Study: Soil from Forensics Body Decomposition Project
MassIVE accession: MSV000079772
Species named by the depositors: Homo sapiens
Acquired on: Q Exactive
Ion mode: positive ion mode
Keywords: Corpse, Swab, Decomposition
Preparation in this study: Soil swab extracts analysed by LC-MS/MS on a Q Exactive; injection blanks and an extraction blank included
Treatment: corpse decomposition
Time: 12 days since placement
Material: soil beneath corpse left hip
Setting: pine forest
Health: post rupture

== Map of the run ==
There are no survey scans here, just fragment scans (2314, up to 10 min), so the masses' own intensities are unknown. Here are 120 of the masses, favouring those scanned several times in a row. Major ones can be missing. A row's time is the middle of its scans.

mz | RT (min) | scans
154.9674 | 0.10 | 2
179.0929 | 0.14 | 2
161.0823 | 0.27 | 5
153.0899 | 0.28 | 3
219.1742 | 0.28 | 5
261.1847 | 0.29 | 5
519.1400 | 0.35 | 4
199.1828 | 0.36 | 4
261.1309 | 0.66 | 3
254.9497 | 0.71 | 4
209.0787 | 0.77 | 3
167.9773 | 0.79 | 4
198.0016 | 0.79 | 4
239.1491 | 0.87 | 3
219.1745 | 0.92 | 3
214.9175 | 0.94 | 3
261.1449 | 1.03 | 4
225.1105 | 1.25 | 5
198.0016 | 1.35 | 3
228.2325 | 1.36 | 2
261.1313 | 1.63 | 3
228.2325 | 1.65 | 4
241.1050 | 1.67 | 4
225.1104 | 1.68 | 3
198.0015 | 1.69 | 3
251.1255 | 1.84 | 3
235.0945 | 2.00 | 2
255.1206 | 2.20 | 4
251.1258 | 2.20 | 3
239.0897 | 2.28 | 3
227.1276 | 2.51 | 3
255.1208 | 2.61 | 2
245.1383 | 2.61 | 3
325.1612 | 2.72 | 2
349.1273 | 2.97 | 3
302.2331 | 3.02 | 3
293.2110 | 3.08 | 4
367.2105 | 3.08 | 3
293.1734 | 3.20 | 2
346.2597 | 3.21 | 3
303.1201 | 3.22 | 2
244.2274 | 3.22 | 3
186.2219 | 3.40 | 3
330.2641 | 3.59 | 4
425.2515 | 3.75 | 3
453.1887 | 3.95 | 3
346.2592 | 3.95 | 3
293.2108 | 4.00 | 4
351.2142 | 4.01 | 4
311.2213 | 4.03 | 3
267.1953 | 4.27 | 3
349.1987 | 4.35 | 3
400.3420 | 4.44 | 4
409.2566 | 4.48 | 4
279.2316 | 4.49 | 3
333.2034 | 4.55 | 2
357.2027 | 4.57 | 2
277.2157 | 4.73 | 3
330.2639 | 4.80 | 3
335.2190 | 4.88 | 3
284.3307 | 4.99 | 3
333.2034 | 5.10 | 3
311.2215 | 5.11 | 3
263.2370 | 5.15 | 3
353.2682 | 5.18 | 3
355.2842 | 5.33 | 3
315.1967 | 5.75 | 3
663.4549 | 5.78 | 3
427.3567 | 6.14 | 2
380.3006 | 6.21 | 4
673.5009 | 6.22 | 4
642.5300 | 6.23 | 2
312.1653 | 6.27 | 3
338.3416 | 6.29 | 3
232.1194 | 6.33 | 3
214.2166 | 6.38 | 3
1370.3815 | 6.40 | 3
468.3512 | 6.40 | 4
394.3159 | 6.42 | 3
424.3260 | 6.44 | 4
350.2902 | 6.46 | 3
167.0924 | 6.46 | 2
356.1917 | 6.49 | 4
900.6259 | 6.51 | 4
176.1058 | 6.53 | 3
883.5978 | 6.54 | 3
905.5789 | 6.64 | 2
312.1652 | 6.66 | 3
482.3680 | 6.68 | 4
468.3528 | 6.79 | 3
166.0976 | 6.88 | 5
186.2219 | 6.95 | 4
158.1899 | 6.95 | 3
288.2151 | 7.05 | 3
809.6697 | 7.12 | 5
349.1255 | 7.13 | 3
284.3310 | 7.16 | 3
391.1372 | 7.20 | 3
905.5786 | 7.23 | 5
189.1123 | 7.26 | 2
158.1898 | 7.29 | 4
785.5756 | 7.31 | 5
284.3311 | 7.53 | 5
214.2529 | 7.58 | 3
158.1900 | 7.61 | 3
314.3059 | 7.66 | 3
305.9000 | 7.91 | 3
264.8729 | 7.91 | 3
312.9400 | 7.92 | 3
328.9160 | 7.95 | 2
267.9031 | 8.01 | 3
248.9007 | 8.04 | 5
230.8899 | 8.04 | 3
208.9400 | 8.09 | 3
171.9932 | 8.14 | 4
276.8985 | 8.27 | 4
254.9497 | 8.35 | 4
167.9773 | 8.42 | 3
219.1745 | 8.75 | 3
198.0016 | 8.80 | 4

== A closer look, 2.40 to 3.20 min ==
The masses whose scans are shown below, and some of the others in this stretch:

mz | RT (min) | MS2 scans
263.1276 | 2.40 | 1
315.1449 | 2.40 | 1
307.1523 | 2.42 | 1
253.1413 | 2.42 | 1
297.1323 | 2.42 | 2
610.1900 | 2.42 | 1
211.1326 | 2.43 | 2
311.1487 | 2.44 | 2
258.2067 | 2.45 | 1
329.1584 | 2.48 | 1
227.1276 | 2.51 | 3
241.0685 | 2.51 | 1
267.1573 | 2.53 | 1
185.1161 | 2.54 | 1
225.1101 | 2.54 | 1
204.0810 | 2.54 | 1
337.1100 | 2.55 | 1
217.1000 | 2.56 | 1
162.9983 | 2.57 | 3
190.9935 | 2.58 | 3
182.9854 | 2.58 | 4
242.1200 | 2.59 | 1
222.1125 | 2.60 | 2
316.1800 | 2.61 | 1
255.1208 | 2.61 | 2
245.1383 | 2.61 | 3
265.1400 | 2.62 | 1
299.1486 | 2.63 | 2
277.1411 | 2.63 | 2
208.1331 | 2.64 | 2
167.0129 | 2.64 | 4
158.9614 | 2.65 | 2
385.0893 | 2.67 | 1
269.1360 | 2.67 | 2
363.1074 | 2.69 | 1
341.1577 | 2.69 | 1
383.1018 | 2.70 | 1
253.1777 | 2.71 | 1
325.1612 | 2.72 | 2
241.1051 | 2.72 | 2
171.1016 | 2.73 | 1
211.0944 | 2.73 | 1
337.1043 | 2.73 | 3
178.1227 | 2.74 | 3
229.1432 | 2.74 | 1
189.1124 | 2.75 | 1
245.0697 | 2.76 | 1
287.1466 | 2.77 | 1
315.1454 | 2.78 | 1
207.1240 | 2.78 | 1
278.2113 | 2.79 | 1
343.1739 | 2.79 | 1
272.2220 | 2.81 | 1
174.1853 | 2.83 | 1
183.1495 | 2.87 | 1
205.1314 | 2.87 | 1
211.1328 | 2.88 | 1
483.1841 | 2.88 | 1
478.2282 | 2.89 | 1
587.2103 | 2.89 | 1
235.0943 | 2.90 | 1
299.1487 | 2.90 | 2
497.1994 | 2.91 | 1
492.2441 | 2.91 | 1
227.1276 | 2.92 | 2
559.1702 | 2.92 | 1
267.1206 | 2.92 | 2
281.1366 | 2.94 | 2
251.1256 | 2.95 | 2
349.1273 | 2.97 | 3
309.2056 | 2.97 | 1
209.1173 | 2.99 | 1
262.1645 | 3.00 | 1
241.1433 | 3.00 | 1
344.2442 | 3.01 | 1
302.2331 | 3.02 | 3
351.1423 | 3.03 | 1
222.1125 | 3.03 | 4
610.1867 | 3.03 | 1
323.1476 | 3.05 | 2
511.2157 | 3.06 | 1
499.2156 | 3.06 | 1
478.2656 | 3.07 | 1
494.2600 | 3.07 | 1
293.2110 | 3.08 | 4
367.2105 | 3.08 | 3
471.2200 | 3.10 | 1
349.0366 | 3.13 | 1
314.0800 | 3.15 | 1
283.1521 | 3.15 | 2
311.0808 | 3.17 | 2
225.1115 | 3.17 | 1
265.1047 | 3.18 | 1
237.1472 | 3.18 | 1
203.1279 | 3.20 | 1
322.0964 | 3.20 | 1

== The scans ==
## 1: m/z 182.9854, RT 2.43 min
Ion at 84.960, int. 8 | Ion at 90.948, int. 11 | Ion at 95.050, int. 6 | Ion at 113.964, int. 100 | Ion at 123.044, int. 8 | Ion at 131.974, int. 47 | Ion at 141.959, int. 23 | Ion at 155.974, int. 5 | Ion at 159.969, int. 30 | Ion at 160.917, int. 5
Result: Reads as inorganic or metal-containing ion.

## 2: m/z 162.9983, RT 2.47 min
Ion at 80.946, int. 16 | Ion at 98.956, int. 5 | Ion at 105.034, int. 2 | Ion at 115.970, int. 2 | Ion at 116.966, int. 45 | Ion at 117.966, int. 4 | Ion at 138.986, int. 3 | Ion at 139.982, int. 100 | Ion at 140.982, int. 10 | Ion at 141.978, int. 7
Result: Reads as inorganic or metal-containing ion.

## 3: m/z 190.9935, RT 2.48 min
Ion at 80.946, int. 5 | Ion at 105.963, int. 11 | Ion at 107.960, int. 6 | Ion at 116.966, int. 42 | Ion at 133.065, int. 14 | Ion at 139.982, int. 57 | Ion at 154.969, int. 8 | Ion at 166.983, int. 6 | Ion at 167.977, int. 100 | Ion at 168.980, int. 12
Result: Reads as inorganic or metal-containing ion.

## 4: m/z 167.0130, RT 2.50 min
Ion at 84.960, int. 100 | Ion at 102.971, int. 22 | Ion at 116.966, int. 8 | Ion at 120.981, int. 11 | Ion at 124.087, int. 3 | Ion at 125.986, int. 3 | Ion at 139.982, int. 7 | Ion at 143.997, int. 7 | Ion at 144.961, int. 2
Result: Reads as inorganic or metal-containing ion.

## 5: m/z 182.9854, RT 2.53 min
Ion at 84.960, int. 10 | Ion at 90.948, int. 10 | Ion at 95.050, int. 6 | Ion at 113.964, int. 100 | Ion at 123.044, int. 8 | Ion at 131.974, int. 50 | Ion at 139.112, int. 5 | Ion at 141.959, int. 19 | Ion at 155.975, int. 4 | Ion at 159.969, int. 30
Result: Reads as inorganic or metal-containing ion.

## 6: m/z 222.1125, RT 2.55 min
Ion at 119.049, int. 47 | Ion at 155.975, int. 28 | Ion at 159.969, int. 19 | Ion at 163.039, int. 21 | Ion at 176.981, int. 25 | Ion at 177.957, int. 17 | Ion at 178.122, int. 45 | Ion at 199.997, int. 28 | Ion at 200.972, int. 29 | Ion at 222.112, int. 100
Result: The ion is C12H16NO3+.

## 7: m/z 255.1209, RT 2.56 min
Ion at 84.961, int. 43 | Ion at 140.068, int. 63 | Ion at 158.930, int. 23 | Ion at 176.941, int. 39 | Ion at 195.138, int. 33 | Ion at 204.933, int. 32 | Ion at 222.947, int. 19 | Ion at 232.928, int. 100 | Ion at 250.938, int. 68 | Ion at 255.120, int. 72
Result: Unknown.

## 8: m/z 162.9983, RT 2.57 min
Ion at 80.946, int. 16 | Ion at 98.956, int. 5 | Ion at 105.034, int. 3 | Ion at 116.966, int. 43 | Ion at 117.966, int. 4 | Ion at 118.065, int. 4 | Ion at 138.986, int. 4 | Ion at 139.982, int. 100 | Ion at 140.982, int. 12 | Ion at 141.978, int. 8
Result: Reads as inorganic or metal-containing ion.

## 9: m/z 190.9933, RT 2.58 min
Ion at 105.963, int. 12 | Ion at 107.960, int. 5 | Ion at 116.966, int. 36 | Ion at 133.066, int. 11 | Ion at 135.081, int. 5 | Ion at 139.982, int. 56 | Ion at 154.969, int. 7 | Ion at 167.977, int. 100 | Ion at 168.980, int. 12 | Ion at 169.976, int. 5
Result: Reads as inorganic or metal-containing ion.

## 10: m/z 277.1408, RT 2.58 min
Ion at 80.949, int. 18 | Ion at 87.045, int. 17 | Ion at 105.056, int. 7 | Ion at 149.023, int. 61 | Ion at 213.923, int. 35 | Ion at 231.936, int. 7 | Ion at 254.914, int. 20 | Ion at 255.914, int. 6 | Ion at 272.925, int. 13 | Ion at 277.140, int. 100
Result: Low-mass fragments fit 87.045 C4H7O2+.

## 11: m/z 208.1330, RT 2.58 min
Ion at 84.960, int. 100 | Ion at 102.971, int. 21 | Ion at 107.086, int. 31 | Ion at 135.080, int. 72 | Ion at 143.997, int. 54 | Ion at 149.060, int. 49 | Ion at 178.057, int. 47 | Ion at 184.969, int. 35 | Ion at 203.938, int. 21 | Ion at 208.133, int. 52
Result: The ion is C12H18NO2+. Some main peaks are unassigned, so the spectrum may be mixed.

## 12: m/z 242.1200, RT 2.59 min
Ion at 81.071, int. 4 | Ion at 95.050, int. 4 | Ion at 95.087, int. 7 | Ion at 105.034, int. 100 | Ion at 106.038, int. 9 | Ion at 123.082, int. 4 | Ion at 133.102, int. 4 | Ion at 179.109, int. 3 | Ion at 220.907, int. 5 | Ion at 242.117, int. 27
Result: Ranked ion formulas (unconfirmed): C12H20NO2S+, score 0.24.

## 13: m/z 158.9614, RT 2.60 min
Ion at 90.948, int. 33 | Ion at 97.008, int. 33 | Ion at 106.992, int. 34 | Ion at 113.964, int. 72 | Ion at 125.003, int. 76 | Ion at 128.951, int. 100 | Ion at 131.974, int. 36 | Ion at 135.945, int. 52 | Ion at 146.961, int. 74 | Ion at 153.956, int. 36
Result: Reads as salt cluster ion.

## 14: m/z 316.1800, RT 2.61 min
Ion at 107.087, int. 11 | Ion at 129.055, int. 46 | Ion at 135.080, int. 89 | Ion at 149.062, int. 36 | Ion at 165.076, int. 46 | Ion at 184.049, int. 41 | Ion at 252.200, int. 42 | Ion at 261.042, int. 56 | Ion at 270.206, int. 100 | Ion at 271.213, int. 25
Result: Low-mass fragments fit 107.087 C8H11+.

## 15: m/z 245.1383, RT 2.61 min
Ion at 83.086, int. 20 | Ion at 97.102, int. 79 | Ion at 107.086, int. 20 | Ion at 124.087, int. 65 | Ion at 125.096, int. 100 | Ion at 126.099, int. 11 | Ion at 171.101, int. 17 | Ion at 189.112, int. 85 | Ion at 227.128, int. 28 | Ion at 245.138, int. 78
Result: The ion is C12H21O5+.
Fragment ions:
- 245.138 C12H21O5+ (precursor)
- 227.128 C12H19O4+ loss of H2O
- 189.112 C9H17O4+ loss of C3H4O
- 171.101 C9H15O3+ loss of C3H6O2
- 125.096 C8H13O+
- 107.086 C8H11+
- 97.102 C7H13+
- 83.086 C6H11+

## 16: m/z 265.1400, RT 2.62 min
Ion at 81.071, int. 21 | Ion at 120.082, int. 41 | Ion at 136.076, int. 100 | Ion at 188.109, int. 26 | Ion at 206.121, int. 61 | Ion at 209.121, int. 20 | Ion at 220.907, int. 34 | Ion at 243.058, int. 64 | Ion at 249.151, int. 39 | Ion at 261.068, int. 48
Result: Low-mass fragments fit 81.071 C6H9+.

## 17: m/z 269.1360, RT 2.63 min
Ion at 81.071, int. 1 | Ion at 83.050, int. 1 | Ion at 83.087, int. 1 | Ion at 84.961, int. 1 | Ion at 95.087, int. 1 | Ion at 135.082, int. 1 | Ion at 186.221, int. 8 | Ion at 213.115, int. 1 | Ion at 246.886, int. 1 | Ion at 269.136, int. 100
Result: Low-mass fragments fit 95.087 C7H11+, 83.050 C5H7O+, 81.071 C6H9+.

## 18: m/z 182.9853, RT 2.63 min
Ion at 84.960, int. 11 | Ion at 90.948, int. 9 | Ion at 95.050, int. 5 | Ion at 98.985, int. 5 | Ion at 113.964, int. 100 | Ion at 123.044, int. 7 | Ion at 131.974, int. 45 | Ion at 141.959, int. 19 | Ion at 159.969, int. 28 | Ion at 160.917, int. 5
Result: Reads as inorganic or metal-containing ion.

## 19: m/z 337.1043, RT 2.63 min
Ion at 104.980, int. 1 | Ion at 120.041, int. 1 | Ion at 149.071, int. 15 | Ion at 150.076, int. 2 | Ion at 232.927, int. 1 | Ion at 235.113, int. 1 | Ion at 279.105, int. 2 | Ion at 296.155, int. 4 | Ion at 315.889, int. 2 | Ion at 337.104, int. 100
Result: The ion is C15H22KO6+. Another ion of the same compound would help confirm this.

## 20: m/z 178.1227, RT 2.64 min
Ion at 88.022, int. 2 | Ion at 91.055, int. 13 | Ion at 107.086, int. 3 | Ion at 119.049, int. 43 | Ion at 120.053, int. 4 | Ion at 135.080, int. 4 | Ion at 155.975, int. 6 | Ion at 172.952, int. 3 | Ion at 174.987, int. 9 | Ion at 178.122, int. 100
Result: The ion is C11H16NO+.
Fragment ions:
- 178.122 C11H16NO+ (precursor)
- 135.080 C9H11O+ loss of C2H5N
- 119.049 C8H7O+ loss of C3H9N
- 107.086 C8H11+ loss of C3H5NO
- 91.055 C7H7+ loss of C4H9NO

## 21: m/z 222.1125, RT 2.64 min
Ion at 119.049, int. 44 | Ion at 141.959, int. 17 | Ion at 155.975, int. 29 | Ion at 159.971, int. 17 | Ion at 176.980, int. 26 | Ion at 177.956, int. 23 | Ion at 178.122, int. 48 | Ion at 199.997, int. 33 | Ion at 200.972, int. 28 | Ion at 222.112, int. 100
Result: The ion is C12H16NO3+.

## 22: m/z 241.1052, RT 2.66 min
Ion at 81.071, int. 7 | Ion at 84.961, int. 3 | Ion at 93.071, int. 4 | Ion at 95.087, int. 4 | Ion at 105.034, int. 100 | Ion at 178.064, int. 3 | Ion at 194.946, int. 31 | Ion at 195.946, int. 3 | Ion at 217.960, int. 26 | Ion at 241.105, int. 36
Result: Ion formula probably C12H17O5+. A better scan would help confirm this.
Fragment ions:
- 105.034 C7H5O+
- 95.087 C7H11+

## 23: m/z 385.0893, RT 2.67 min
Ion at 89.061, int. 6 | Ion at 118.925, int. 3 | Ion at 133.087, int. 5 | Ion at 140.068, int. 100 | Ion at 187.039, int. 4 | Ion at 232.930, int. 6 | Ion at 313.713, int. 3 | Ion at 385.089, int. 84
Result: The ion is C18H18NaO8+. Another ion of the same compound would help confirm this. Some main peaks are unassigned, so the spectrum may be mixed.

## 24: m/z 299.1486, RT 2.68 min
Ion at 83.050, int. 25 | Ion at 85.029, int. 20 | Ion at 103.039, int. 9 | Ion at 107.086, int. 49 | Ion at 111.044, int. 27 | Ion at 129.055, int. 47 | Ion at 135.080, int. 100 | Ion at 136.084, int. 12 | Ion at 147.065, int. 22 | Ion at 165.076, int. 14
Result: Ion C15H23O6+, likely [M+H]+ of C15H22O6; structure open.
Fragment ions:
- 165.076 C6H13O5+
- 147.065 C6H11O4+
- 135.080 C9H11O+
- 129.055 C6H9O3+
- 111.044 C6H7O2+
- 107.086 C8H11+
- 103.039 C4H7O3+
- 85.029 C4H5O2+
- 83.050 C5H7O+
Possible structures for C15H22O6 [M+H]+ (probability):
- Cc1ccc(C2OCC(O)C(C(O)C(O)CO)O2)cc1C: 0.17
- Cc1ccc(C2OC(CO)C(O)C(C(O)CO)O2)cc1C: 0.08
- Cc1ccc(C2OCC(O)C(C(O)C(O)CO)O2)c(C)c1: 0.06
- not listed: 0.69

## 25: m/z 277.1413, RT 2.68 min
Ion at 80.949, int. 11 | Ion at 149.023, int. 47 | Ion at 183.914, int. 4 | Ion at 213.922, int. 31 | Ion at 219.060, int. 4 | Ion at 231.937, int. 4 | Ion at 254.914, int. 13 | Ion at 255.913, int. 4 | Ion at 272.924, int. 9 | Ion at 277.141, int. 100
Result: Unknown.

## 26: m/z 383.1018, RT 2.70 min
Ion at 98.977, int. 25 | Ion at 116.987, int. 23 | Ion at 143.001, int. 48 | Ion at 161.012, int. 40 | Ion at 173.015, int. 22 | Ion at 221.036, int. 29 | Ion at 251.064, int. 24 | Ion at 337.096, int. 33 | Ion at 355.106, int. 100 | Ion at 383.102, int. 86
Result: Neutral losses: CO to 355.106, CH2O2 to 337.096.

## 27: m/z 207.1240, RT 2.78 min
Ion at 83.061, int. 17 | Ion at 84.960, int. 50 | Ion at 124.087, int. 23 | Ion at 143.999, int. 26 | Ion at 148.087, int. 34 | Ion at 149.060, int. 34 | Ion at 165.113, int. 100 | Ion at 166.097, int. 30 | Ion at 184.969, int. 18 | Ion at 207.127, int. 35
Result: The ion is C10H15N4O+.
Fragment ions:
- 166.097 C8H12N3O+ loss of C2H3N
- 165.113 C8H13N4+ loss of C2H2O
- 149.060 C7H7N3O+•
- 148.087 C8H10N3+ loss of C2H5NO
- 124.087 C6H10N3+ loss of C4H5NO
- 83.061 C4H7N2+

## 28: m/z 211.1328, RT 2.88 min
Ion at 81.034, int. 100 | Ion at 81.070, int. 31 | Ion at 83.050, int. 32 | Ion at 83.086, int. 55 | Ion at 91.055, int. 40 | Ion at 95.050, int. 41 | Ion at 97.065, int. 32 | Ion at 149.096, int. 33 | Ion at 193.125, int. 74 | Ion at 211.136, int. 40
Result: The ion is C12H19O3+.
Fragment ions:
- 149.096 C10H13O+ loss of C2H6O2
- 97.065 C6H9O+
- 95.050 C6H7O+
- 91.055 C7H7+
- 83.086 C6H11+
- 83.050 C5H7O+
- 81.070 C6H9+
- 81.034 C5H5O+
Possible structures for C12H18O3 [M+H]+ (probability):
- 2-furan-octanoic acid, O=C(O)CCCCCCCc1ccco1: 0.29
- not listed: 0.71

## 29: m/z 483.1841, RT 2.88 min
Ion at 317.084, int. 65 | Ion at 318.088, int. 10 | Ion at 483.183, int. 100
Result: Ion C21H32NaO11+, likely [M+Na]+ of C21H32O11; structure open.
Fragment ions:
- 483.183 C21H32NaO11+ (precursor)
- 317.084 C11H18NaO9+
Possible structures for C21H32O11 [M+Na]+ (probability):
- C=C(C)C1CC=C(C(=O)OC2OC(COC3OCC(O)C(O)C3O)C(O)C(O)C2O)CC1: 0.16
- CC1(C)C2CC=C(C(=O)OC3OC(COC4OCC(O)C(O)C4O)C(O)C(O)C3O)C1C2: 0.04
- not listed: 0.80

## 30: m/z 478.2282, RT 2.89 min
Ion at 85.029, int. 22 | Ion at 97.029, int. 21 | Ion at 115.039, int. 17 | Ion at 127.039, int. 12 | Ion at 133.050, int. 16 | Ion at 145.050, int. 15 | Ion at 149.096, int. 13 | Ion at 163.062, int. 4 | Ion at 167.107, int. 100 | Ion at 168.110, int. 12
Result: Appears at about the same time as scan 29, and the two masses fit one molecule, C21H32O11, as [M+Na]+ there and [M+NH4]+ here. That would make the ion C21H36NO11+.
Fragment ions:
- 167.107 C10H15O2+
- 149.096 C10H13O+
- 145.050 C6H9O4+
- 133.050 C5H9O4+
- 127.039 C6H7O3+
- 115.039 C5H7O3+
- 97.029 C5H5O2+
- 85.029 C4H5O2+
Possible structures for C21H32O11 [M+NH4]+ (probability):
- C=C(C)C1CC=C(C(=O)OC2OC(COC3OCC(O)C(O)C3O)C(O)C(O)C2O)CC1: 0.05
- CC1(C)C2CC=C(C(=O)OC3OC(COC4OCC(O)C(O)C4O)C(O)C(O)C3O)C1C2: 0.05
- not listed: 0.90

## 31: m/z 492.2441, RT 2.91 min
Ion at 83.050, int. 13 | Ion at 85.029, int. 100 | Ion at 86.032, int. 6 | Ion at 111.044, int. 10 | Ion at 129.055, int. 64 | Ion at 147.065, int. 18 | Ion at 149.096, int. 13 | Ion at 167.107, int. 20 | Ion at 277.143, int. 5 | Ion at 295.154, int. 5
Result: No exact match. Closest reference: jasminoside R, CC1=C(C(=O)OC2OC(COC3OC(CO)C(O)C(O)C3O)C(O)C(O)C2O)C(C)(C)CC=C1 ([M+NH4]+ 508.2389), shifted by -15.9949 (-O). Likely C22H34O11, observed as [M+NH4]+. The scaffold is a hypothesis.
Fragment ions:
- 295.154 C16H23O5+
- 167.107 C10H15O2+
- 149.096 C10H13O+
- 147.065 C6H11O4+
- 129.055 C6H9O3+
- 111.044 C6H7O2+
- 85.029 C4H5O2+
- 83.050 C5H7O+

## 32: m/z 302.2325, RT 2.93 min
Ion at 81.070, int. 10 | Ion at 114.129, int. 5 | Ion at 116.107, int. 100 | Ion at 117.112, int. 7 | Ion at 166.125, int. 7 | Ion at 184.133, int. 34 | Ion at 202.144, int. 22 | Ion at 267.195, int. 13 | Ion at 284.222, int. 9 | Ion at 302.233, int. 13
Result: The ion is C16H32NO4+.
Fragment ions:
- 302.233 C16H32NO4+ (precursor)
- 284.222 C16H30NO3+ loss of H2O
- 267.195 C16H27O3+ loss of H2O + NH3
- 202.144 C10H20NO3+
- 184.133 C10H18NO2+
- 116.107 C6H14NO+
- 81.070 C6H9+

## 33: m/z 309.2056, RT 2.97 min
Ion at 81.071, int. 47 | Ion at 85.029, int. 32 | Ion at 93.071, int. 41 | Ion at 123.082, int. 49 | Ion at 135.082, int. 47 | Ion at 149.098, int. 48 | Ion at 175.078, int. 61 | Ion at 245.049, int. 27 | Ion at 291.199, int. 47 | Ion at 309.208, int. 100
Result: The ion is C18H29O4+.
Fragment ions:
- 309.208 C18H29O4+ (precursor)
- 93.071 C7H9+
- 85.029 C4H5O2+
- 81.071 C6H9+

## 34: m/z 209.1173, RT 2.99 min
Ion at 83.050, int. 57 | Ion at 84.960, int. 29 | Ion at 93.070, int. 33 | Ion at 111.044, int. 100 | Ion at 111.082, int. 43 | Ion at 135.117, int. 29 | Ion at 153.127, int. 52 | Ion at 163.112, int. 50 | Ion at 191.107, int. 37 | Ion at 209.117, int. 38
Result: The ion is C12H17O3+. Possibly formed in the source.
Fragment ions:
- 209.117 C12H17O3+ (precursor)
- 191.107 C12H15O2+ loss of H2O
- 163.112 C11H15O+ loss of CH2O2
- 153.127 C10H17O+ loss of C2O2
- 135.117 C10H15+ loss of C2H2O3
- 111.044 C6H7O2+ loss of C6H10O
- 93.070 C7H9+
- 83.050 C5H7O+

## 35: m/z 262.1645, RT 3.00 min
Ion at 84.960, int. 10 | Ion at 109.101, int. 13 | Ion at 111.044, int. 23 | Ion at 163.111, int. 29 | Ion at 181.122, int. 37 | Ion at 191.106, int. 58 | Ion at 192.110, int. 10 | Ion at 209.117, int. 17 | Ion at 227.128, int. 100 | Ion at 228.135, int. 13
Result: Ion C12H24NO5+, likely [M+NH4]+ of C12H20O5; structure open.
Fragment ions:
- 227.128 C12H19O4+ loss of H2O + NH3
- 209.117 C12H17O3+ loss of 2 H2O + NH3
- 191.106 C12H15O2+
- 181.122 C11H17O2+
- 163.111 C11H15O+
- 111.044 C6H7O2+
- 109.101 C8H13+

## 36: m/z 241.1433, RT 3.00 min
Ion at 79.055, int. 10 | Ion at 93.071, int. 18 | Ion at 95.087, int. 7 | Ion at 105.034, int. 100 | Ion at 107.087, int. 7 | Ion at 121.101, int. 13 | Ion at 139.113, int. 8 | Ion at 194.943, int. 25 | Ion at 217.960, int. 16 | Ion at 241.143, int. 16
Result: Ion formula probably C13H21O4+.
Fragment ions:
- 241.143 C13H21O4+ (precursor)
- 105.034 C7H5O+
- 93.071 C7H9+
- 79.055 C6H7+

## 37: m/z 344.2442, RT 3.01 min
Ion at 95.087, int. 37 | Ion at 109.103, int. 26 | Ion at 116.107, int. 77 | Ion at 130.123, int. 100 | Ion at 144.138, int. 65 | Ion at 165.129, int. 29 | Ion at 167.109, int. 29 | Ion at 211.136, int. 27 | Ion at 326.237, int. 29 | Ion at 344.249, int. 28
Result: Ion formula probably C18H34NO5+. A better scan would help confirm this.
Fragment ions:
- 211.136 C15H17N+•
- 144.138 C8H18NO+
- 130.123 C7H16NO+
- 116.107 C6H14NO+

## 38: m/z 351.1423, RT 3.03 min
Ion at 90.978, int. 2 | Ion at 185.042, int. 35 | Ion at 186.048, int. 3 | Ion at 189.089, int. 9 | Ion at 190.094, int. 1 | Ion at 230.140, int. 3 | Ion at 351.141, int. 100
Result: Neutral losses: C6H10O5 to 189.089.

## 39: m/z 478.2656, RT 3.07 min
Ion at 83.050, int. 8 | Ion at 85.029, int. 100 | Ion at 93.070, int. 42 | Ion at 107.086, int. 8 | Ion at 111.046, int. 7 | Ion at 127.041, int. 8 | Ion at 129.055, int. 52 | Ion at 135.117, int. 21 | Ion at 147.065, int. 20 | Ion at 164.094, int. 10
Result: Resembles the [M+NH4]+ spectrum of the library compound (CC1(C)C2CC=C(COC3OC(COC4OCC(O)(CO)C4O)C(O)C(O)C3O)C1C2, m/z 464.2490); the precursor differs by +CH2. Likely C22H36O10, observed as [M+NH4]+. Most simply one more CH2 (methylated form or homolog), position undetermined. Treat the relationship as a lead only.
Fragment ions:
- 147.065 C6H11O4+
- 135.117 C10H15+
- 129.055 C6H9O3+
- 107.086 C8H11+
- 93.070 C7H9+
- 85.029 C4H5O2+
- 83.050 C5H7O+

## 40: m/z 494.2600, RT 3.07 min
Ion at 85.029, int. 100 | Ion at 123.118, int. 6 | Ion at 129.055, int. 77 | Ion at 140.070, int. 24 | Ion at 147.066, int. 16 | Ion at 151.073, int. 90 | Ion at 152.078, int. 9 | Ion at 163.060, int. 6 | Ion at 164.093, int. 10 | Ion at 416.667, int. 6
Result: Low-mass fragments fit 123.118 C9H15+, 85.029 C4H5O2+.

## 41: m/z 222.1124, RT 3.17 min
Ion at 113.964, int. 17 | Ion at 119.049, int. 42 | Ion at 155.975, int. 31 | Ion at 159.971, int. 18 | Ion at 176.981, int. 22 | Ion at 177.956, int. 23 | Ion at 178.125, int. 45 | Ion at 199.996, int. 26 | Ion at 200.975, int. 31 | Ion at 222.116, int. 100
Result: Unknown.

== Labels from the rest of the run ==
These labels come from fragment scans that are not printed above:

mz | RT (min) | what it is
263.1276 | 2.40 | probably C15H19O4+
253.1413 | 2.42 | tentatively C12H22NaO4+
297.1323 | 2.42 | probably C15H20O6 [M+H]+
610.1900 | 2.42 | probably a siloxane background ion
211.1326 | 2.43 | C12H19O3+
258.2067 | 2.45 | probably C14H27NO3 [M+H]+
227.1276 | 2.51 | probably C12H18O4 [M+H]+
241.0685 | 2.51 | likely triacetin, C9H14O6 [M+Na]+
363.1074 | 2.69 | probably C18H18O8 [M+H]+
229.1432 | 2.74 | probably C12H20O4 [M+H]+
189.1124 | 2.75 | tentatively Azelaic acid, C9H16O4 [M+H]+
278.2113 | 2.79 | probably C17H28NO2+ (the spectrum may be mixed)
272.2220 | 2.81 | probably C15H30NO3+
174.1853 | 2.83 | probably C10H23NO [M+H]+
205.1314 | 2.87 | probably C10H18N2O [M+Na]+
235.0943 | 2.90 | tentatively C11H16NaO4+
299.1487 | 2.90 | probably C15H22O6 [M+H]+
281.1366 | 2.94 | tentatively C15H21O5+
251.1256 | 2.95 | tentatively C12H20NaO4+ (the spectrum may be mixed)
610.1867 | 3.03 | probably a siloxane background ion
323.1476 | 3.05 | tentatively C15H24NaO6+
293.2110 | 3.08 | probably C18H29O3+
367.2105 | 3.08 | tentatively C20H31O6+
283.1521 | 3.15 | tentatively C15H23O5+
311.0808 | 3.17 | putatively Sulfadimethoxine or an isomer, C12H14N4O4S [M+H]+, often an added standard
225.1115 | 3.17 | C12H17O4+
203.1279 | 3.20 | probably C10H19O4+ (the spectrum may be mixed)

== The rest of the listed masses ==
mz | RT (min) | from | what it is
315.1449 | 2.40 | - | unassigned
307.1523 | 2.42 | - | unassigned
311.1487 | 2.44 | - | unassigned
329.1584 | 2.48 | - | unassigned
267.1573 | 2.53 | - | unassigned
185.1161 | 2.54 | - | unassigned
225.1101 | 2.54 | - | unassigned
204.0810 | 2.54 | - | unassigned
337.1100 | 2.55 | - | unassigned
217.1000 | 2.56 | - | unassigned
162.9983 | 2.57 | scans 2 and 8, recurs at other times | probably an inorganic or metal-containing ion (perhaps background, or a peak's tail)
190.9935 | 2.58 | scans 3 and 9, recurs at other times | probably an inorganic or metal-containing ion (perhaps background, or a peak's tail)
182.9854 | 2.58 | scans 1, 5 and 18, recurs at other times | probably an inorganic or metal-containing ion (perhaps background, or a peak's tail)
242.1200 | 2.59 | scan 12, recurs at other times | unassigned (perhaps background, or a peak's tail)
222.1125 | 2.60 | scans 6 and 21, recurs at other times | probably C12H16NO3+ (perhaps background, or a peak's tail)
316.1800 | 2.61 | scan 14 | unassigned
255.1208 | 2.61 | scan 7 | unassigned
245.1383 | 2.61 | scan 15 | C12H21O5+
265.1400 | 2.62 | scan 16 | unassigned
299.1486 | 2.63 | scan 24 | probably C15H22O6 [M+H]+
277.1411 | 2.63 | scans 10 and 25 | unassigned
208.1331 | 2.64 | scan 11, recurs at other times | probably C12H18NO2+ (the spectrum may be mixed) (perhaps background, or a peak's tail)
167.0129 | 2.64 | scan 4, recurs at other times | probably an inorganic or metal-containing ion (perhaps background, or a peak's tail)
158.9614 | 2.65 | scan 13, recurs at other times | probably a salt cluster ion (perhaps background, or a peak's tail)
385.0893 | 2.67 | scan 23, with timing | probably [M+Na]+ of the molecule that gives 363.1074 (C18H18O8)
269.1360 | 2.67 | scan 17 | unassigned
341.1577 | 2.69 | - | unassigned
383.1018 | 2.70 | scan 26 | unassigned
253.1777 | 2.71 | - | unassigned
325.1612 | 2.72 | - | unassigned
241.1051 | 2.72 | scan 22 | tentatively C12H17O5+
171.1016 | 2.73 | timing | probably [M+H-H2O]+ of the molecule that gives 189.1124 (tentatively Azelaic acid)
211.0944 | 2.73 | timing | probably [M+Na]+ of the molecule that gives 189.1124 (tentatively Azelaic acid)
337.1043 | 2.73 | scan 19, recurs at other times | probably C15H22KO6+ (perhaps background, or a peak's tail)
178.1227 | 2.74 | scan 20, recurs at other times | C11H16NO+ (perhaps background, or a peak's tail)
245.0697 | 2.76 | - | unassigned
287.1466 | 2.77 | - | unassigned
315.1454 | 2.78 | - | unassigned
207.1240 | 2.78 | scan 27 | C10H15N4O+
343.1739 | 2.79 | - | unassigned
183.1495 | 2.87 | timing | probably [M+H]+ of the molecule that gives 205.1314 (C10H18N2O)
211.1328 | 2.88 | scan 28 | C12H19O3+
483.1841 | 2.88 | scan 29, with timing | probably [M+Na]+ of the molecule that gives 478.2282 (C21H32O11)
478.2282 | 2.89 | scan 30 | probably C21H32O11 [M+NH4]+
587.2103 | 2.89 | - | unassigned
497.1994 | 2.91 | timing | probably [M+Na]+ of the molecule that gives 492.2441 (C22H34O11)
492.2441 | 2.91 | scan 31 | probably C22H34O11 [M+NH4]+
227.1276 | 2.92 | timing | probably [M+H-H2O]+ of the molecule that gives 262.1645 (C12H20O5)
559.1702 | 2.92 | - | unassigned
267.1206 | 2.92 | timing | probably [M+Na]+ of the molecule that gives 262.1645 (C12H20O5)
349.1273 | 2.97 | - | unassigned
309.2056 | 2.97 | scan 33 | C18H29O4+
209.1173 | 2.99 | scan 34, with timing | probably [M+H-2H2O]+ of the molecule that gives 262.1645 (C12H20O5)
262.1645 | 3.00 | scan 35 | probably C12H20O5 [M+NH4]+
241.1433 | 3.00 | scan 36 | tentatively C13H21O4+
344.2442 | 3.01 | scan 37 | tentatively C18H34NO5+
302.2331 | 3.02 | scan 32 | C16H32NO4+
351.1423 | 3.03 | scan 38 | unassigned
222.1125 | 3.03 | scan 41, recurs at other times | unassigned (perhaps background, or a peak's tail)
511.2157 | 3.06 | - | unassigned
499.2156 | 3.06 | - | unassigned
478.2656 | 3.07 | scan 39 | probably C22H36O10 [M+NH4]+
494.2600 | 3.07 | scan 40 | unassigned
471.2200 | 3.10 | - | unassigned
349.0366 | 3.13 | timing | probably [M+K]+ of the molecule that gives 311.0808 (putatively Sulfadimethoxine or an isomer), often an added standard
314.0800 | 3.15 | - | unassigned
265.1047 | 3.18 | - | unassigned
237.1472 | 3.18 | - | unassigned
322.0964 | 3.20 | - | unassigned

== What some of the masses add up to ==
- At 2.69 min, 2 masses probably come from one molecule, C18H18O8: 363.1074 [M+H]+ and 385.0893 [M+Na]+.
- At 2.75 min, 3 masses probably come from one molecule, tentatively Azelaic acid (C9H16O4): 189.1124 [M+H]+, 211.0944 [M+Na]+ and 171.1016 [M+H-H2O]+.
- At 2.87 min, 2 masses probably come from one molecule, C10H18N2O: 205.1314 [M+Na]+ and 183.1495 [M+H]+.
- At 2.89 min, 2 masses probably come from one molecule, C21H32O11: 478.2282 [M+NH4]+ and 483.1841 [M+Na]+.
- At 2.91 min, 2 masses probably come from one molecule, C22H34O11: 492.2441 [M+NH4]+ and 497.1994 [M+Na]+.
- At 3.00 min, 4 masses probably come from one molecule, C12H20O5: 262.1645 [M+NH4]+, 267.1206 [M+Na]+, 227.1276 [M+H-H2O]+ and 209.1173 [M+H-2H2O]+.
- At 3.17 min, 2 masses probably come from one molecule, putatively Sulfadimethoxine or an isomer (C12H14N4O4S), often an added standard: 311.0808 [M+H]+ and 349.0366 [M+K]+.